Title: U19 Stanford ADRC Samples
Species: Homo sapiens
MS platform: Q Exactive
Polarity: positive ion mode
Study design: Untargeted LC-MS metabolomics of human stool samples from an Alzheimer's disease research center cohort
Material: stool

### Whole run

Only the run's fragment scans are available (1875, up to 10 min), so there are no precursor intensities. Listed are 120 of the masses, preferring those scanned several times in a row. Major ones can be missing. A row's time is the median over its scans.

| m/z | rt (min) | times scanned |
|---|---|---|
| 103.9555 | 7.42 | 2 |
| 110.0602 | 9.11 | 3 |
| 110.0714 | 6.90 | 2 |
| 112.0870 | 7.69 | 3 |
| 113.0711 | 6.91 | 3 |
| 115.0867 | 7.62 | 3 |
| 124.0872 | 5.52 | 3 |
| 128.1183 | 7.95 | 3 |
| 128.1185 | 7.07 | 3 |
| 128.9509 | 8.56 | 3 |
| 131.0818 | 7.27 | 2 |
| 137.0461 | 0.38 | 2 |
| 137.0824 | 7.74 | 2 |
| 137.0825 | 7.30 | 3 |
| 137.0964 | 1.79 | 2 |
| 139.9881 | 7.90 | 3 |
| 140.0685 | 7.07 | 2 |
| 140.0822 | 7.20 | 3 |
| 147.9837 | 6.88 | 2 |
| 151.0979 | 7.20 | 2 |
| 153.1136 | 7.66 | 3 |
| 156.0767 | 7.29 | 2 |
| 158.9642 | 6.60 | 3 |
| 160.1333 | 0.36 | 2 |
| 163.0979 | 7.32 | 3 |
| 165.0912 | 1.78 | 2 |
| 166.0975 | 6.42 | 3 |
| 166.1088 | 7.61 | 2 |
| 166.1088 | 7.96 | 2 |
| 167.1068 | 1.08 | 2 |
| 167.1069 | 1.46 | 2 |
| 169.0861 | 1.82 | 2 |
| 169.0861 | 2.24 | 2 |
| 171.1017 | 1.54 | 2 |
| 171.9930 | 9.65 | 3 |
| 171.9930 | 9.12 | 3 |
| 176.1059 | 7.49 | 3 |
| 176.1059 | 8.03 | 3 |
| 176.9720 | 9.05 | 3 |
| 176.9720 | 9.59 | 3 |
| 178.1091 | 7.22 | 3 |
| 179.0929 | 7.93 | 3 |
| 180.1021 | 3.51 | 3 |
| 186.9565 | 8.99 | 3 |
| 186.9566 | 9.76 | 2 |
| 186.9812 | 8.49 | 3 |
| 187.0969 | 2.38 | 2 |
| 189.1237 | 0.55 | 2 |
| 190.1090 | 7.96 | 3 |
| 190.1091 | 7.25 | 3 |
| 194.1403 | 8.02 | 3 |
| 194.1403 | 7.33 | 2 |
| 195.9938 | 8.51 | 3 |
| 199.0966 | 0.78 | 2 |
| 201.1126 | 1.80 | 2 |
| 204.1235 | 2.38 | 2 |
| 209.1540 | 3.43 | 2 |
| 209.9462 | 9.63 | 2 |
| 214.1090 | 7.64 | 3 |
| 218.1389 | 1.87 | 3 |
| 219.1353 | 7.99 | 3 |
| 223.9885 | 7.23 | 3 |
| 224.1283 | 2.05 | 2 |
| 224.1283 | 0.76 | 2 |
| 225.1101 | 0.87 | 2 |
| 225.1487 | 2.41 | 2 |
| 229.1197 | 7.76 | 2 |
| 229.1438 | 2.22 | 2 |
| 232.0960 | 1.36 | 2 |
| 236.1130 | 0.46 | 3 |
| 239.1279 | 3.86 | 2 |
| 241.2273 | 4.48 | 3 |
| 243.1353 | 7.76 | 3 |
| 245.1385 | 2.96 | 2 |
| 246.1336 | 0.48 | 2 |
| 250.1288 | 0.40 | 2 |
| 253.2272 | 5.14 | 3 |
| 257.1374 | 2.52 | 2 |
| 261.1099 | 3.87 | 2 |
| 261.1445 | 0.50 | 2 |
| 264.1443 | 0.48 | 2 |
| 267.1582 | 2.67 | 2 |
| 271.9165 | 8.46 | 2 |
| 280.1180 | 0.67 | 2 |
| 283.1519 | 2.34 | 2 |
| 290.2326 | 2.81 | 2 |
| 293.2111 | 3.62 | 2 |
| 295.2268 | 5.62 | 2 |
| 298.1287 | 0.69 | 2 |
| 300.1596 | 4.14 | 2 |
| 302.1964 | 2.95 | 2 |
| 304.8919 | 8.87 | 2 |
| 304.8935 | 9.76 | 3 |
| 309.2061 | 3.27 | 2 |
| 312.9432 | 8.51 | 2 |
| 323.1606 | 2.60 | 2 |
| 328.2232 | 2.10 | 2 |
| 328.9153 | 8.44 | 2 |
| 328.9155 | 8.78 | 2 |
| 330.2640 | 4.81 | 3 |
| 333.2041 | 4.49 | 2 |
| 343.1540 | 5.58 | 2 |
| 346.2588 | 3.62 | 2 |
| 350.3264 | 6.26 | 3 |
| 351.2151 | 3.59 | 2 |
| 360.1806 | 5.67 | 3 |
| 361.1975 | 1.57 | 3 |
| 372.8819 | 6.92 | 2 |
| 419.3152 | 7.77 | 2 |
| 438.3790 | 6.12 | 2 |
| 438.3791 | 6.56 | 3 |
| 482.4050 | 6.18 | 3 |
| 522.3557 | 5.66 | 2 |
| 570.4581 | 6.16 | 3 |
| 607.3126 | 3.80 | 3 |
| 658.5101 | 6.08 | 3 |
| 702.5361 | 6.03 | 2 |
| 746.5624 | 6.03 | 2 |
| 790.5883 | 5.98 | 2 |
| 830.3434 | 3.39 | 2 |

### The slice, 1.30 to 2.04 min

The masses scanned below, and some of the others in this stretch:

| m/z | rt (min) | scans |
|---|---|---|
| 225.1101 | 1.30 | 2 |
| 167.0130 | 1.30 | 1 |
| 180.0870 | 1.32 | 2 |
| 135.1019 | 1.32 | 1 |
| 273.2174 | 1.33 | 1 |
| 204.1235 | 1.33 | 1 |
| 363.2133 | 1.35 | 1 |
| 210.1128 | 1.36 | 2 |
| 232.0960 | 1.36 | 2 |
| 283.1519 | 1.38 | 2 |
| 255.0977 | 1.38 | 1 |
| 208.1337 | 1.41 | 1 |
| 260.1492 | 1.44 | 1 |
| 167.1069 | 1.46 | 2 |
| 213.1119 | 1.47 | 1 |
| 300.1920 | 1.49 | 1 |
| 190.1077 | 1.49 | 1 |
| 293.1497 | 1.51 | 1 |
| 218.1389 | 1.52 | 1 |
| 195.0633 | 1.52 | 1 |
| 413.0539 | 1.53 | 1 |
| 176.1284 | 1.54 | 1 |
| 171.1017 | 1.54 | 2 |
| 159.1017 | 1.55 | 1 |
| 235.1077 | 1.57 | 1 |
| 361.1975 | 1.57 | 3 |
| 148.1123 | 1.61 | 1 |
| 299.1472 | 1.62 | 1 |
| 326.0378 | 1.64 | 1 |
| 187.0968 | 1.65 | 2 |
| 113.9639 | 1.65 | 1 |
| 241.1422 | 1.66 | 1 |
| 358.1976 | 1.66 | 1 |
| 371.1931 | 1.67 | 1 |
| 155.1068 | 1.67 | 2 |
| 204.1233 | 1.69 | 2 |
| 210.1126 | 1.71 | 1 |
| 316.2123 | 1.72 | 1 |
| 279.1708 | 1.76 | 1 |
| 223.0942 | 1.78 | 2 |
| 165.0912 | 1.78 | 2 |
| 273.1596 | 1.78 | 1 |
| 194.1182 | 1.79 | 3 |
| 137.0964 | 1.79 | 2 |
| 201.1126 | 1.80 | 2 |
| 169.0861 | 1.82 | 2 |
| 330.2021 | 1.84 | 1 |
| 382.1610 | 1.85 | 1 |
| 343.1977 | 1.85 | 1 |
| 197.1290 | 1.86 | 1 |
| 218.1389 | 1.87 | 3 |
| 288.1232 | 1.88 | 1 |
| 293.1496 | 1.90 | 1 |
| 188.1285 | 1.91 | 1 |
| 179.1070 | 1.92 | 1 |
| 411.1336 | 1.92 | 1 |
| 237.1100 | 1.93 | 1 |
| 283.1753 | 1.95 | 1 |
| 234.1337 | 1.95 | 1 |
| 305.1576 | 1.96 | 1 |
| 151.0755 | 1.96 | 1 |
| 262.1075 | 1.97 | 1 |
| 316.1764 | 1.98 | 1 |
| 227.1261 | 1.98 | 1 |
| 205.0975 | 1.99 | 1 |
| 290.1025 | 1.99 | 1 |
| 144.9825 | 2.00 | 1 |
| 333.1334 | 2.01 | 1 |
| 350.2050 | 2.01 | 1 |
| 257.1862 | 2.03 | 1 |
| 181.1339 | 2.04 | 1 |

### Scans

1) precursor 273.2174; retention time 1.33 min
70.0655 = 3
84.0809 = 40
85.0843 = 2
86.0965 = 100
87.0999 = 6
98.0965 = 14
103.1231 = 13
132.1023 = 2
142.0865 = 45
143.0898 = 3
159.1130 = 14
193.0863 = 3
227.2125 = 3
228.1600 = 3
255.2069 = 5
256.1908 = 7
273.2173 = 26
Ion C14H29N2O3+, likely [M+H]+ of C14H28N2O3; structure open. Confidence 0.88.
Peak formulas, by exact mass:
- m/z 273.2173 C14H29N2O3+ precursor
- m/z 256.1908 C14H26NO3+ (NH3 lost)
- m/z 255.2069 C14H27N2O2+ (H2O lost)
- m/z 159.1130 C7H15N2O2+
- m/z 142.0865 C7H12NO2+
- m/z 103.1231 C5H15N2+
- m/z 98.0965 C6H12N+
- m/z 86.0965 C5H12N+
- m/z 84.0809 C5H10N+

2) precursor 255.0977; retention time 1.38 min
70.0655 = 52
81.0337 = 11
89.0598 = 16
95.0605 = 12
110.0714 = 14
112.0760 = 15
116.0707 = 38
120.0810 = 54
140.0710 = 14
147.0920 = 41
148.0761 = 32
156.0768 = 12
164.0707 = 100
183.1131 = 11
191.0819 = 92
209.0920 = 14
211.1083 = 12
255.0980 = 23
Ion formula C11H15N2O5+; adduct and structure open. Confidence 0.99. Likely class: Carboxylic acids and derivatives.
Peak formulas, by exact mass:
- m/z 255.0980 C11H15N2O5+ precursor
- m/z 211.1083 C10H15N2O3+ (CO2 lost)
- m/z 209.0920 C10H13N2O3+ (CH2O2 lost)
- m/z 191.0819 C10H11N2O2+ (CH2O2 + H2O lost)
- m/z 183.1131 C9H15N2O2+ (C2O3 lost)
- m/z 164.0707 C9H10NO2+ (C2H5NO3 lost)
- m/z 148.0761 C9H10NO+
- m/z 147.0920 C9H11N2+
- m/z 140.0710 C7H10NO2+
- m/z 120.0810 C8H10N+
- m/z 116.0707 C5H10NO2+
- m/z 112.0760 C6H10NO+
- m/z 95.0605 C5H7N2+
- m/z 89.0598 C4H9O2+
- m/z 81.0337 C5H5O+
- m/z 70.0655 C4H8N+

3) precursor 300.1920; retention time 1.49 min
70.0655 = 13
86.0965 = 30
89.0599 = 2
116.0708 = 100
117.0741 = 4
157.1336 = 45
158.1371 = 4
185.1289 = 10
Ion C14H26N3O4+, likely [M+H]+ of C14H25N3O4; structure open. Confidence 1.00. Likely class: Carboxylic acids and derivatives.
Peak formulas, by exact mass:
- m/z 185.1289 C9H17N2O2+
- m/z 157.1336 C8H17N2O+
- m/z 116.0708 C5H10NO2+
- m/z 86.0965 C5H12N+
- m/z 70.0655 C4H8N+
Chance of each structure for C14H25N3O4 [M+H]+:
- Ala-Ile-Pro, CCC(C)C(NC(=O)C(C)N)C(=O)N1CCCC1C(=O)O, p=0.11
- Ala-Leu-Pro, CC(C)CC(NC(=O)C(C)N)C(=O)N1CCCC1C(=O)O, p=0.09
- not listed, p=0.80

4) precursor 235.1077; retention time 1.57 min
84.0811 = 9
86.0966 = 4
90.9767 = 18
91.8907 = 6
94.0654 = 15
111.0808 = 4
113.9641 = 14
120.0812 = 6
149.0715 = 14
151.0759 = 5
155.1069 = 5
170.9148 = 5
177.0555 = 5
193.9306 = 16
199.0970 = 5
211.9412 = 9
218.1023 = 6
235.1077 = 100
Low-mass fragments fit 155.1069 C9H15O2+, 120.0812 C8H10N+, 111.0808 C7H11O+, 94.0654 C6H8N+, 86.0966 C5H12N+, 84.0811 C5H10N+. No formula scored well. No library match.

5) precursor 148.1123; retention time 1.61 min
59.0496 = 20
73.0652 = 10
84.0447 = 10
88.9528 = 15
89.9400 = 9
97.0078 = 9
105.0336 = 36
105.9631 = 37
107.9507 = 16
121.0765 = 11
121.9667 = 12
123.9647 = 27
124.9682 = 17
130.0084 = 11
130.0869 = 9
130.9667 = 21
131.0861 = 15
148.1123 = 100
Ion formula probably C10H14N+. The call may need more than this one scan. Much of the strong signal is not assigned to this ion.

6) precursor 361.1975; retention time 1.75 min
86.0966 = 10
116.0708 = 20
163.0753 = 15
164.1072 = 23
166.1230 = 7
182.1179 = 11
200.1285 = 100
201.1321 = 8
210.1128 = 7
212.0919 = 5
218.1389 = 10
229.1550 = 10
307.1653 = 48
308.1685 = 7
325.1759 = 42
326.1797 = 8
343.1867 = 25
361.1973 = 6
Ion C16H29N2O7+, likely [M+H]+ of C16H28N2O7; structure open. Confidence 0.77. Likely class: Carboxylic acids and derivatives.
Peak formulas, by exact mass:
- m/z 361.1973 C16H29N2O7+ precursor
- m/z 343.1867 C16H27N2O6+ (H2O lost)
- m/z 325.1759 C16H25N2O5+ (2 H2O lost)
- m/z 307.1653 C16H23N2O4+ (3 H2O lost)
- m/z 229.1550 C11H21N2O3+
- m/z 218.1389 C10H20NO4+
- m/z 212.0919 C10H14NO4+
- m/z 210.1128 C11H16NO3+
- m/z 200.1285 C10H18NO3+
- m/z 182.1179 C10H16NO2+
- m/z 166.1230 C10H16NO+
- m/z 164.1072 C10H14NO+
- m/z 163.0753 C10H11O2+
- m/z 116.0708 C5H10NO2+
- m/z 86.0966 C5H12N+

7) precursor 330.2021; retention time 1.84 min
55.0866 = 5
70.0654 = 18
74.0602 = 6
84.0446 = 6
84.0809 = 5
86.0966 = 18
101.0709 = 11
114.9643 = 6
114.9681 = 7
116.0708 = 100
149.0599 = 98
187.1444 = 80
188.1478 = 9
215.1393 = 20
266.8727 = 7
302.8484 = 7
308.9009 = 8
Ion C15H28N3O5+, likely [M+H]+ of C15H27N3O5; structure open. Confidence 0.99. Likely class: Carboxylic acids and derivatives.
Peak formulas, by exact mass:
- m/z 215.1393 C10H19N2O3+
- m/z 187.1444 C9H19N2O2+
- m/z 149.0599 C9H9O2+
- m/z 116.0708 C5H10NO2+
- m/z 101.0709 C4H9N2O+
- m/z 86.0966 C5H12N+
- m/z 84.0809 C5H10N+
- m/z 84.0446 C4H6NO+
- m/z 74.0602 C3H8NO+
- m/z 70.0654 C4H8N+
Chance of each structure for C15H27N3O5 [M+H]+:
- Thr-Ile-Pro, CCC(C)C(NC(=O)C(N)C(C)O)C(=O)N1CCCC1C(=O)O, p=0.08
- Thr-Leu-Pro, CC(C)CC(NC(=O)C(N)C(C)O)C(=O)N1CCCC1C(=O)O, p=0.04
- not listed, p=0.88

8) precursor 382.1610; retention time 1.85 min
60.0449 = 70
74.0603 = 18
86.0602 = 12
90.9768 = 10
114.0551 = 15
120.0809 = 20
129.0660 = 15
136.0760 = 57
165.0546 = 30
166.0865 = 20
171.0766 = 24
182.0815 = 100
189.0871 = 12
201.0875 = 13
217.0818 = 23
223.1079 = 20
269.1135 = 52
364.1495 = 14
Ion C17H24N3O7+, likely [M+H]+ of C17H23N3O7; structure open. Confidence 1.00. Likely class: Polypeptides.
Peak formulas, by exact mass:
- m/z 364.1495 C17H22N3O6+ (H2O lost)
- m/z 269.1135 C12H17N2O5+
- m/z 223.1079 C11H15N2O3+
- m/z 217.0818 C8H13N2O5+
- m/z 201.0875 C8H13N2O4+
- m/z 189.0871 C7H13N2O4+
- m/z 182.0815 C9H12NO3+
- m/z 171.0766 C7H11N2O3+
- m/z 166.0865 C9H12NO2+
- m/z 165.0546 C9H9O3+
- m/z 136.0760 C8H10NO+
- m/z 129.0660 C5H9N2O2+
- m/z 120.0809 C8H10N+
- m/z 114.0551 C5H8NO2+
- m/z 86.0602 C4H8NO+
- m/z 74.0603 C3H8NO+
- m/z 60.0449 C2H6NO+
Chance of each structure for C17H23N3O7 [M+H]+:
- CC(=O)NC(C)C(=O)NC(CO)C(=O)NC(Cc1ccc(O)cc1)C(=O)O (in silico), p=0.24
- not listed, p=0.76

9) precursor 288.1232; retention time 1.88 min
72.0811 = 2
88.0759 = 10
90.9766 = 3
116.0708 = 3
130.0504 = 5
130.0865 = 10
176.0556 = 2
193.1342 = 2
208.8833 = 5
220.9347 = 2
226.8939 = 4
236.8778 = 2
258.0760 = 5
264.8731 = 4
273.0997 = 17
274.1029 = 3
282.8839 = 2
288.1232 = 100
Ion formula C16H18NO4+; adduct and structure open. Confidence 0.94.
Peak formulas, by exact mass:
- m/z 288.1232 C16H18NO4+ precursor
- m/z 273.0997 C15H15NO4+•
- m/z 258.0760 C14H12NO4+ (C2H6 lost)
- m/z 130.0865 C6H12NO2+
- m/z 130.0504 C5H8NO3+
- m/z 116.0708 C5H10NO2+
- m/z 88.0759 C4H10NO+
- m/z 72.0811 C4H10N+
Chance of each structure for C16H17NO4 [M+H]+:
- 1,2,5,8-tetramethoxy-9H-carbazole, COc1ccc2c([nH]c3c(OC)ccc(OC)c32)c1OC, p=0.06
- COc1c(O)ccc2c3c(c(=O)n(C)c12)C=CC(C)(C)O3, p=0.04
- 7,8-dimethoxy-2,2-dimethyl-6H-pyrano[3,2-c]quinolin-5-one, COc1ccc2c3c(c(=O)[nH]c2c1OC)C=CC(C)(C)O3, p=0.04
- not listed, p=0.86

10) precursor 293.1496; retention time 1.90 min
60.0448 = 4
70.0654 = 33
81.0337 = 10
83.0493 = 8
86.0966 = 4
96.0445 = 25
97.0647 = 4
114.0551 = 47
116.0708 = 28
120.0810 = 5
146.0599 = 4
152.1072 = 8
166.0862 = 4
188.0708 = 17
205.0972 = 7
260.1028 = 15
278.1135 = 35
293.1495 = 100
Ion C15H21N2O4+, likely [M+H]+ of C15H20N2O4; structure open. A better scan would help confirm this. Confidence 0.89.
Peak formulas, by exact mass:
- m/z 293.1495 C15H21N2O4+ precursor
- m/z 205.0972 C11H13N2O2+ (C4H8O2 lost)
- m/z 188.0708 C11H10NO2+
- m/z 166.0862 C9H12NO2+
- m/z 152.1072 C9H14NO+
- m/z 146.0599 C9H8NO+
- m/z 120.0810 C8H10N+
- m/z 116.0708 C5H10NO2+
- m/z 114.0551 C5H8NO2+
- m/z 97.0647 C6H9O+
- m/z 96.0445 C5H6NO+
- m/z 86.0966 C5H12N+
- m/z 83.0493 C5H7O+
- m/z 81.0337 C5H5O+
- m/z 70.0654 C4H8N+
- m/z 60.0448 C2H6NO+

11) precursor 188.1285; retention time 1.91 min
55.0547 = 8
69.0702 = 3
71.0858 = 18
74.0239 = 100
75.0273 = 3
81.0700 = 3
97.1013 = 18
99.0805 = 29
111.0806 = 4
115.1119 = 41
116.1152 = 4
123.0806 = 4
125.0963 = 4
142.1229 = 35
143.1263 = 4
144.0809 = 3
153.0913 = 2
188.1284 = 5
[M+H]+ of C9H17NO3, probably 2-amino-4-oxononanoic acid, CCCCCC(=O)CC(N)C(=O)O. Confidence 0.70. Likely class: Carboxylic acids and derivatives.
Peak formulas, by exact mass:
- m/z 188.1284 C9H18NO3+ precursor
- m/z 142.1229 C8H16NO+ (CH2O2 lost)
- m/z 115.1119 C7H15O+ (*CC(=O)CCCCC)
- m/z 99.0805 C6H11O+ (*C(=O)CCCCC)
- m/z 97.1013 C7H13+ (C2H5NO3 lost)
- m/z 74.0239 C2H4NO2+
- m/z 71.0858 C5H11+ (*CCCCC)
- m/z 55.0547 C4H7+
Chance of each structure for C9H17NO3 [M+H]+:
- 2-amino-4-oxononanoic acid, CCCCCC(=O)CC(N)C(=O)O, p=0.70
- not listed, p=0.30

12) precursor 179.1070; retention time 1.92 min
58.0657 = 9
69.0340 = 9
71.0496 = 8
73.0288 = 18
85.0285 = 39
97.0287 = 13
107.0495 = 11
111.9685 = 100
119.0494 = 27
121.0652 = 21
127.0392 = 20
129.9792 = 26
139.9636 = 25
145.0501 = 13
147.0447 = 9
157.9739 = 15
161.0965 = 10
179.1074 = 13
Mass differences fit H2O to 161.0965. Low-mass fragments fit 121.0652 C8H9O+, 107.0495 C7H7O+, 97.0287 C5H5O2+, 85.0285 C4H5O2+, 73.0288 C3H5O2+, 71.0496 C4H7O+, 69.0340 C4H5O+, 58.0657 C3H8N+. No formula scored well. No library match.

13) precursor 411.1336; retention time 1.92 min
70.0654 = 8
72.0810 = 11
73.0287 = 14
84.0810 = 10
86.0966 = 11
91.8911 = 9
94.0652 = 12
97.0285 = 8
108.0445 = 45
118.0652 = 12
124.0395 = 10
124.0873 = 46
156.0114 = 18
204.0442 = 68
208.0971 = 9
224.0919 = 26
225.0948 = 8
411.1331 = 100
Ion formula probably C17H23N4O6S+. Confidence 0.63.
Peak formulas, by exact mass:
- m/z 411.1331 C17H23N4O6S+ precursor
- m/z 224.0919 C11H14NO4+
- m/z 208.0971 C11H14NO3+
- m/z 156.0114 C6H6NO2S+
- m/z 124.0873 C6H10N3+
- m/z 124.0395 C6H6NO2+
- m/z 118.0652 C8H8N+
- m/z 108.0445 C6H6NO+
- m/z 97.0285 C5H5O2+
- m/z 94.0652 C6H8N+
- m/z 86.0966 C5H12N+
- m/z 84.0810 C5H10N+
- m/z 73.0287 C3H5O2+
- m/z 72.0810 C4H10N+
- m/z 70.0654 C4H8N+
Chance of each structure for C17H22N4O6S [M+H]+:
- Cc1cc(C)nc(NS(=O)(=O)c2ccc(NC3OCC(O)C(O)C3O)cc2)n1 (in silico), p=0.12
- not listed, p=0.88

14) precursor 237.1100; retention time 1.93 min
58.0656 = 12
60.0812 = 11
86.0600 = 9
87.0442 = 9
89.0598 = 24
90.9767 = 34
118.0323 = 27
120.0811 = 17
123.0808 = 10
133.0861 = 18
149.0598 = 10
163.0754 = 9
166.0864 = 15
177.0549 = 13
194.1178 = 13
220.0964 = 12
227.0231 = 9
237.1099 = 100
Low-mass fragments fit 133.0861 C6H13O3+, 123.0808 C8H11O+, 120.0811 C8H10N+, 89.0598 C4H9O2+, 87.0442 C4H7O2+, 86.0600 C4H8NO+, 60.0812 C3H10N+, 58.0656 C3H8N+. No formula scored well. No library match.

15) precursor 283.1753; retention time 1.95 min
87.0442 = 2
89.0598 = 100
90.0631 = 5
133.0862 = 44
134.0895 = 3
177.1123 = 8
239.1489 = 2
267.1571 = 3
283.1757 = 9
C12H26O7, seen as [M+H]+. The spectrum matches Hexaethylene glycol, C(O)COCCOCCOCCOCCOCCO (MSI level 2). (Organic oxygen compounds > Organooxygen compounds).
Peak formulas, by exact mass:
- m/z 283.1757 C12H27O7+ precursor
- m/z 239.1489 C10H23O6+ (C2H4O lost)
- m/z 177.1123 C8H17O4+ (*CCOCCOCCOCCO)
- m/z 133.0862 C6H13O3+ (*CCOCCOCCO)
- m/z 89.0598 C4H9O2+ (*CCOCCO)
- m/z 87.0442 C4H7O2+

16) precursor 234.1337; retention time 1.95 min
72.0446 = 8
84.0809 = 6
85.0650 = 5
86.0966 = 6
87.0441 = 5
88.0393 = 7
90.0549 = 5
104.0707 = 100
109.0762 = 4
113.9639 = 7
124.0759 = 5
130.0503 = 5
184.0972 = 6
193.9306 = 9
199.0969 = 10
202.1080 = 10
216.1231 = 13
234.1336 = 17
Tentatively Methyl pantothenate, COC(=O)CCNC(=O)C(O)C(C)(C)CO (C10H19NO5, [M+H]+). Confidence 0.61. Likely class: Carboxylic acids and derivatives.
Peak formulas, by exact mass:
- m/z 234.1336 C10H20NO5+ precursor
- m/z 216.1231 C10H18NO4+ (H2O lost)
- m/z 202.1080 C9H16NO4+ (CH4O lost)
- m/z 199.0969 C10H15O4+ (H2O + NH3 lost)
- m/z 184.0972 C9H14NO3+
- m/z 130.0503 C5H8NO3+
- m/z 124.0759 C7H10NO+
- m/z 104.0707 C4H10NO2+
- m/z 90.0549 C3H8NO2+
- m/z 88.0393 C3H6NO2+
- m/z 87.0441 C4H7O2+
- m/z 86.0966 C5H12N+
- m/z 85.0650 C5H9O+
- m/z 84.0809 C5H10N+
- m/z 72.0446 C3H6NO+
Chance of each structure for C10H19NO5 [M+H]+:
- Methyl pantothenate, COC(=O)CCNC(=O)C(O)C(C)(C)CO, p=0.61
- not listed, p=0.39

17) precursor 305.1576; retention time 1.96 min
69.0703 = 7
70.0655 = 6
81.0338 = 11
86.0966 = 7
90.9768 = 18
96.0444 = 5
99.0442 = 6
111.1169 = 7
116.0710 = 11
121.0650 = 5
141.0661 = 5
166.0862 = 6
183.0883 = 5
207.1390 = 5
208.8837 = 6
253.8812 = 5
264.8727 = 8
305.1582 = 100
Elutes with scan 15, and together they fit one molecule, C12H26O7, as [M+H]+ there and [M+Na]+ here. Without that clue: Low-mass fragments fit 141.0661 C6H9N2O2+, 121.0650 C8H9O+, 116.0710 C5H10NO2+, 111.1169 C8H15+, 86.0966 C5H12N+, 81.0338 C5H5O+, 70.0655 C4H8N+, 69.0703 C5H9+. No formula scored well. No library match.

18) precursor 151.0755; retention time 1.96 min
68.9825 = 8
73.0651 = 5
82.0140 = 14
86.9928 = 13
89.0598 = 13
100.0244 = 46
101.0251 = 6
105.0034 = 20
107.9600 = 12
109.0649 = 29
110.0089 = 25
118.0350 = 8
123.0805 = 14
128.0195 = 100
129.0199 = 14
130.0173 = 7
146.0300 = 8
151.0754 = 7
Ion C9H11O2+, likely [M+H]+ of C9H10O2; structure open. Much of the strong signal is not assigned to this ion.

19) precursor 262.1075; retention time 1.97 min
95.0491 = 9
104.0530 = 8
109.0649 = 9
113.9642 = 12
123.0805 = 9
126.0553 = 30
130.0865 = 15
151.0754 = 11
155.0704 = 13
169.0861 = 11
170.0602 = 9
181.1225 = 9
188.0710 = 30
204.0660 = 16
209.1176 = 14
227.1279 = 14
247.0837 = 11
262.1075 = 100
Ion formula probably C14H16NO4+. Confidence 0.61.
Peak formulas, by exact mass:
- m/z 262.1075 C14H16NO4+ precursor
- m/z 247.0837 C13H13NO4+•
- m/z 204.0660 C11H10NO3+ (C3H6O lost)
- m/z 188.0710 C11H10NO2+ (C3H6O2 lost)
- m/z 170.0602 C11H8NO+ (C3H8O3 lost)
- m/z 169.0861 C9H13O3+ (C5H3NO lost)
- m/z 155.0704 C8H11O3+
- m/z 151.0754 C9H11O2+
- m/z 130.0865 C6H12NO2+
- m/z 126.0553 C6H8NO2+
- m/z 123.0805 C8H11O+
- m/z 109.0649 C7H9O+
- m/z 95.0491 C6H7O+

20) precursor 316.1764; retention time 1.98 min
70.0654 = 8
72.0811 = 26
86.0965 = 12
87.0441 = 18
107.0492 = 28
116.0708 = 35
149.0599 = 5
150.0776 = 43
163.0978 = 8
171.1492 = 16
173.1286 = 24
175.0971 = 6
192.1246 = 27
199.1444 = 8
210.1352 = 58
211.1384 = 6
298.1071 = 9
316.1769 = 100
Ion formula C15H26NO6+; adduct and structure open. A better scan would help confirm this.

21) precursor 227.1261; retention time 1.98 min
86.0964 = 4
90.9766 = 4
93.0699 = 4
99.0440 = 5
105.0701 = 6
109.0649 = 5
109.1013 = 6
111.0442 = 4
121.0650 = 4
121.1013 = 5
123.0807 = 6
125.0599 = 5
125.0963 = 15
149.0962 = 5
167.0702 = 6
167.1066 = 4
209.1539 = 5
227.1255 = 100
Low-mass fragments fit 125.0963 C8H13O+, 125.0599 C7H9O2+, 123.0807 C8H11O+, 121.1013 C9H13+, 121.0650 C8H9O+, 111.0442 C6H7O2+, 109.1013 C8H13+, 105.0701 C8H9+, 93.0699 C7H9+, 86.0964 C5H12N+. No formula scored well. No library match.

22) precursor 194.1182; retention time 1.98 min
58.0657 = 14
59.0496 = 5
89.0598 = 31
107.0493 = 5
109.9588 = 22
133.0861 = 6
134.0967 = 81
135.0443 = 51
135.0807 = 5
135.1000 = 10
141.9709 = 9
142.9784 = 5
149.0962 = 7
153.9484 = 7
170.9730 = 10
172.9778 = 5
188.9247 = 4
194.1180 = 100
Ion C11H16NO2+, likely [M+H]+ of C11H15NO2; structure open. Confidence 0.82.
Peak formulas, by exact mass:
- m/z 194.1180 C11H16NO2+ precursor
- m/z 149.0962 C10H13O+ (CH3NO lost)
- m/z 135.0807 C9H11O+ (C2H5NO lost)
- m/z 135.0443 C8H7O2+ (C3H9N lost)
- m/z 134.0967 C9H12N+ (C2H4O2 lost)
- m/z 107.0493 C7H7O+ (C4H9NO lost)
- m/z 59.0496 C3H7O+
- m/z 58.0657 C3H8N+

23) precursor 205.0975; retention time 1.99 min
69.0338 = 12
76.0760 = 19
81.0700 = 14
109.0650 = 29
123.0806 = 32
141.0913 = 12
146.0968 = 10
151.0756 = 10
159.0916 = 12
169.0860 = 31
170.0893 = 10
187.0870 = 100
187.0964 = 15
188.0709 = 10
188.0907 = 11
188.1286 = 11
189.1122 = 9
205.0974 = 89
Ion C11H13N2O2+, likely [M+H]+ of C11H12N2O2; structure open. Confidence 0.84.
Peak formulas, by exact mass:
- m/z 205.0974 C11H13N2O2+ precursor
- m/z 188.0709 C11H10NO2+ (NH3 lost)
- m/z 187.0870 C11H11N2O+ (H2O lost)
- m/z 159.0916 C10H11N2+ (CH2O2 lost)
- m/z 151.0756 C9H11O2+ (C2H2N2 lost)
- m/z 146.0968 C10H12N+ (CHNO2 lost)
- m/z 123.0806 C8H11O+ (C3H2N2O lost)
- m/z 109.0650 C7H9O+ (C4H4N2O lost)
- m/z 81.0700 C6H9+
- m/z 69.0338 C4H5O+
Chance of each structure for C11H12N2O2 [M+H]+:
- Pegamine, O=c1nc(CCCO)[nH]c2ccccc12, p=0.08
- 4-(1H-benzimidazol-2-yl)butanoic acid, O=C(O)CCCc1nc2ccccc2[nH]1, p=0.04
- 4-(1H-pyrrolo[3,2-c]pyridin-4-yl)butanoic acid, O=C(O)CCCc1nccc2[nH]ccc12, p=0.04
- not listed, p=0.84

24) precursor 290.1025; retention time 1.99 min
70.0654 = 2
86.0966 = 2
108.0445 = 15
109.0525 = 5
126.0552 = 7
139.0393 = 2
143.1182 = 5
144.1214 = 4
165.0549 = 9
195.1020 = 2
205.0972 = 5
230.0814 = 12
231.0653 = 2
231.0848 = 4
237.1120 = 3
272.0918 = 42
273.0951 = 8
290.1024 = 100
Ion formula C15H16NO5+; adduct and structure open. Confidence 0.97.
Peak formulas, by exact mass:
- m/z 290.1024 C15H16NO5+ precursor
- m/z 272.0918 C15H14NO4+ (H2O lost)
- m/z 231.0653 C13H11O4+ (C2H5NO lost)
- m/z 230.0814 C13H12NO3+ (C2H4O2 lost)
- m/z 165.0549 C9H9O3+
- m/z 139.0393 C7H7O3+
- m/z 126.0552 C6H8NO2+
- m/z 109.0525 C6H7NO+•
- m/z 108.0445 C6H6NO+
- m/z 70.0654 C4H8N+

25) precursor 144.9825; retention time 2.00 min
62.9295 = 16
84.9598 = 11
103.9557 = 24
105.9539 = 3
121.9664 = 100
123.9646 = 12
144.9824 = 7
Likely inorganic or metal-containing ion. Confidence 0.80.

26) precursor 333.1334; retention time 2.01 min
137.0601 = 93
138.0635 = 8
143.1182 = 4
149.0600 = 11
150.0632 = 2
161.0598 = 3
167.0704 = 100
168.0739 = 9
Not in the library, but it fragments like Epiafzelechin Trimethyl Ether (COc1ccc(C2Oc3cc(OC)cc(OC)c3CC2O)cc1) offset by +15.9949 = +O. Likely C18H20O6, observed as [M+H]+. Treat the relationship as a lead only.
Peak formulas, by exact mass:
- m/z 167.0704 C9H11O3+
- m/z 161.0598 C10H9O2+
- m/z 137.0601 C8H9O2+

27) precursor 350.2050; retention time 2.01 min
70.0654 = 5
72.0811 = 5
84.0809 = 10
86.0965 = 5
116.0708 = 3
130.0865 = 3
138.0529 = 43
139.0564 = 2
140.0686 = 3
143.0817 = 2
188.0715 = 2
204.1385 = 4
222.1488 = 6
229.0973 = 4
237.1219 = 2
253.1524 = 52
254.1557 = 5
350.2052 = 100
Ion C16H29N3NaO4+, likely [M+Na]+ of C16H29N3O4; structure open. Confidence 0.94. Likely class: Carboxylic acids and derivatives.
Peak formulas, by exact mass:
- m/z 350.2052 C16H29N3NaO4+ precursor
- m/z 253.1524 C11H22N2NaO3+ (C5H7NO lost)
- m/z 237.1219 C10H18N2NaO3+
- m/z 222.1488 C13H20NO2+
- m/z 204.1385 C13H18NO+
- m/z 188.0715 C11H10NO2+
- m/z 140.0686 C5H11NNaO2+
- m/z 138.0529 C5H9NNaO2+
- m/z 130.0865 C6H12NO2+
- m/z 116.0708 C5H10NO2+
- m/z 86.0965 C5H12N+
- m/z 84.0809 C5H10N+
- m/z 72.0811 C4H10N+
- m/z 70.0654 C4H8N+
Chance of each structure for C16H29N3O4 [M+Na]+:
- Val-Leu-Pro, CC(C)CC(NC(=O)C(N)C(C)C)C(=O)N1CCCC1C(=O)O, p=0.22
- Val-Ile-Pro, CCC(C)C(NC(=O)C(N)C(C)C)C(=O)N1CCCC1C(=O)O, p=0.14
- not listed, p=0.64

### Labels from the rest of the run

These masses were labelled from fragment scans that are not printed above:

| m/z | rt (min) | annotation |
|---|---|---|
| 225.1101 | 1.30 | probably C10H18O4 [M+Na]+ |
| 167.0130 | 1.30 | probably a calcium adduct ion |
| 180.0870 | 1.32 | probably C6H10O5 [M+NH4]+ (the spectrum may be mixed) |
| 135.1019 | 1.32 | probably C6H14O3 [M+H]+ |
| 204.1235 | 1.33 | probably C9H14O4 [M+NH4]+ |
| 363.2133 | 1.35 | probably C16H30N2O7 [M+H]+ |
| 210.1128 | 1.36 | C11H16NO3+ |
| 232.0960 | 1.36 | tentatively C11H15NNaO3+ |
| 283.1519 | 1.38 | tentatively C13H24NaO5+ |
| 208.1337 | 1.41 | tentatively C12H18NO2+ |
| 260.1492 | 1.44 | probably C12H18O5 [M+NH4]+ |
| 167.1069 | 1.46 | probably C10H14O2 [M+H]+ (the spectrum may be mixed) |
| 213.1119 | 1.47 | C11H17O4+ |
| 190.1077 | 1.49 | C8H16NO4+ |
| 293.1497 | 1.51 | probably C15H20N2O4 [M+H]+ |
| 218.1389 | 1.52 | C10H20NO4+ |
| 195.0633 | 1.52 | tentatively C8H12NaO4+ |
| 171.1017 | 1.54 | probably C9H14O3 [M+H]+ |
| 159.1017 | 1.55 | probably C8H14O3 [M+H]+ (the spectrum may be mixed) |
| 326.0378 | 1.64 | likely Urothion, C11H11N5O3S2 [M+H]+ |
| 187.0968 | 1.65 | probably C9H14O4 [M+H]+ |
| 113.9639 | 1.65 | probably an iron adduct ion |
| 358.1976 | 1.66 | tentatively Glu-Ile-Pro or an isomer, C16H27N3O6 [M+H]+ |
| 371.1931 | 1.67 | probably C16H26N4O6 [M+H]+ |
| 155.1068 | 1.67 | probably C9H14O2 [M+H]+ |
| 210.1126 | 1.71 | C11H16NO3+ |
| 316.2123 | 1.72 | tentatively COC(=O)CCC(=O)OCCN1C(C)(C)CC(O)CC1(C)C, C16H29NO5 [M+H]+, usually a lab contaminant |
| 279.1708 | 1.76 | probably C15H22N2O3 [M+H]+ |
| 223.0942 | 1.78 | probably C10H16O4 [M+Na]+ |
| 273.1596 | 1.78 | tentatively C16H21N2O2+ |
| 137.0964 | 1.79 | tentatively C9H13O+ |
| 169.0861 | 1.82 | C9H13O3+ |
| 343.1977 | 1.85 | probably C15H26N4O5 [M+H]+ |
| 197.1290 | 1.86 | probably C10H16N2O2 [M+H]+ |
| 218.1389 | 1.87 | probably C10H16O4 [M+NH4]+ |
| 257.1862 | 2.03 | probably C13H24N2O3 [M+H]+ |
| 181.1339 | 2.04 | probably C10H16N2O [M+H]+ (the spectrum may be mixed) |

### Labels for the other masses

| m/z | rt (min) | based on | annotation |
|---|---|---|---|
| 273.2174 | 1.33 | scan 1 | probably C14H28N2O3 [M+H]+ |
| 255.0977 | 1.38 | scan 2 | C11H15N2O5+ |
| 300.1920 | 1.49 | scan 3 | probably C14H25N3O4 [M+H]+ |
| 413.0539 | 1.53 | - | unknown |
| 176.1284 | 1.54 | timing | probably [M+NH4]+ of the molecule that gives 159.1017 (C8H14O3) |
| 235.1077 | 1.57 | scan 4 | unknown |
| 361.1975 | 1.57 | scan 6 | probably C16H28N2O7 [M+H]+ |
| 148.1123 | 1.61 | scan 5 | tentatively C10H14N+ (the spectrum may be mixed) |
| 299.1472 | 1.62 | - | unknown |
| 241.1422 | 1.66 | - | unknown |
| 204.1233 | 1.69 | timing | probably [M+NH4]+ of the molecule that gives 187.0968 (C9H14O4) |
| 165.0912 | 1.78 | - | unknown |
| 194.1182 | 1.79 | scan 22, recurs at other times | probably C11H15NO2 [M+H]+ (perhaps background, or a peak's tail) |
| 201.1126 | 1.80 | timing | probably [M+H]+ of the molecule that gives 218.1389 (C10H16O4) |
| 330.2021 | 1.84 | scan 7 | probably C15H27N3O5 [M+H]+ |
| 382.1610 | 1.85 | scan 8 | probably C17H23N3O7 [M+H]+ |
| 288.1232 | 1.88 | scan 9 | C16H18NO4+ |
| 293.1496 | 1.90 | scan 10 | probably C15H20N2O4 [M+H]+ |
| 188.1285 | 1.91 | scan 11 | likely 2-amino-4-oxononanoic acid, C9H17NO3 [M+H]+ |
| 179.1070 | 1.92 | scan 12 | unknown |
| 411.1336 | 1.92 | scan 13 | tentatively C17H23N4O6S+ |
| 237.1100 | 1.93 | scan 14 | unknown |
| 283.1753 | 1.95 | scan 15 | putatively Hexaethylene glycol, C12H26O7 [M+H]+, usually a lab contaminant |
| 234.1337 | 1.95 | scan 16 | tentatively Methyl pantothenate, C10H19NO5 [M+H]+ |
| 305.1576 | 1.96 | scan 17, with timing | probably [M+Na]+ of the molecule that gives 283.1753 (putatively Hexaethylene glycol), usually a lab contaminant |
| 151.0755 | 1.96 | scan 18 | probably C9H10O2 [M+H]+ (the spectrum may be mixed) |
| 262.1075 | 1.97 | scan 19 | tentatively C14H16NO4+ |
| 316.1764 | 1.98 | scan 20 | probably C15H26NO6+ |
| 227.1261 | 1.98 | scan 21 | unknown |
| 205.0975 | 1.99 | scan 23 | probably C11H12N2O2 [M+H]+ |
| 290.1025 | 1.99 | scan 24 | C15H16NO5+ |
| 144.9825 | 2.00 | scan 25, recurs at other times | probably an inorganic or metal-containing ion (perhaps background, or a peak's tail) |
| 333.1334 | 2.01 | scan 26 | probably C18H20O6 [M+H]+ |
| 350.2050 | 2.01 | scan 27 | probably C16H29N3O4 [M+Na]+ |

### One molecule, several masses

- At 1.55 min, 2 masses probably come from one molecule, C8H14O3: 159.1017 [M+H]+ and 176.1284 [M+NH4]+.
- At 1.65 min, 2 masses probably come from one molecule, C9H14O4: 187.0968 [M+H]+ and 204.1233 [M+NH4]+.
- At 1.87 min, 2 masses probably come from one molecule, C10H16O4: 218.1389 [M+NH4]+ and 201.1126 [M+H]+.
- At 1.95 min, 2 masses probably come from one molecule, putatively Hexaethylene glycol (C12H26O7), usually a lab contaminant: 283.1753 [M+H]+ and 305.1576 [M+Na]+.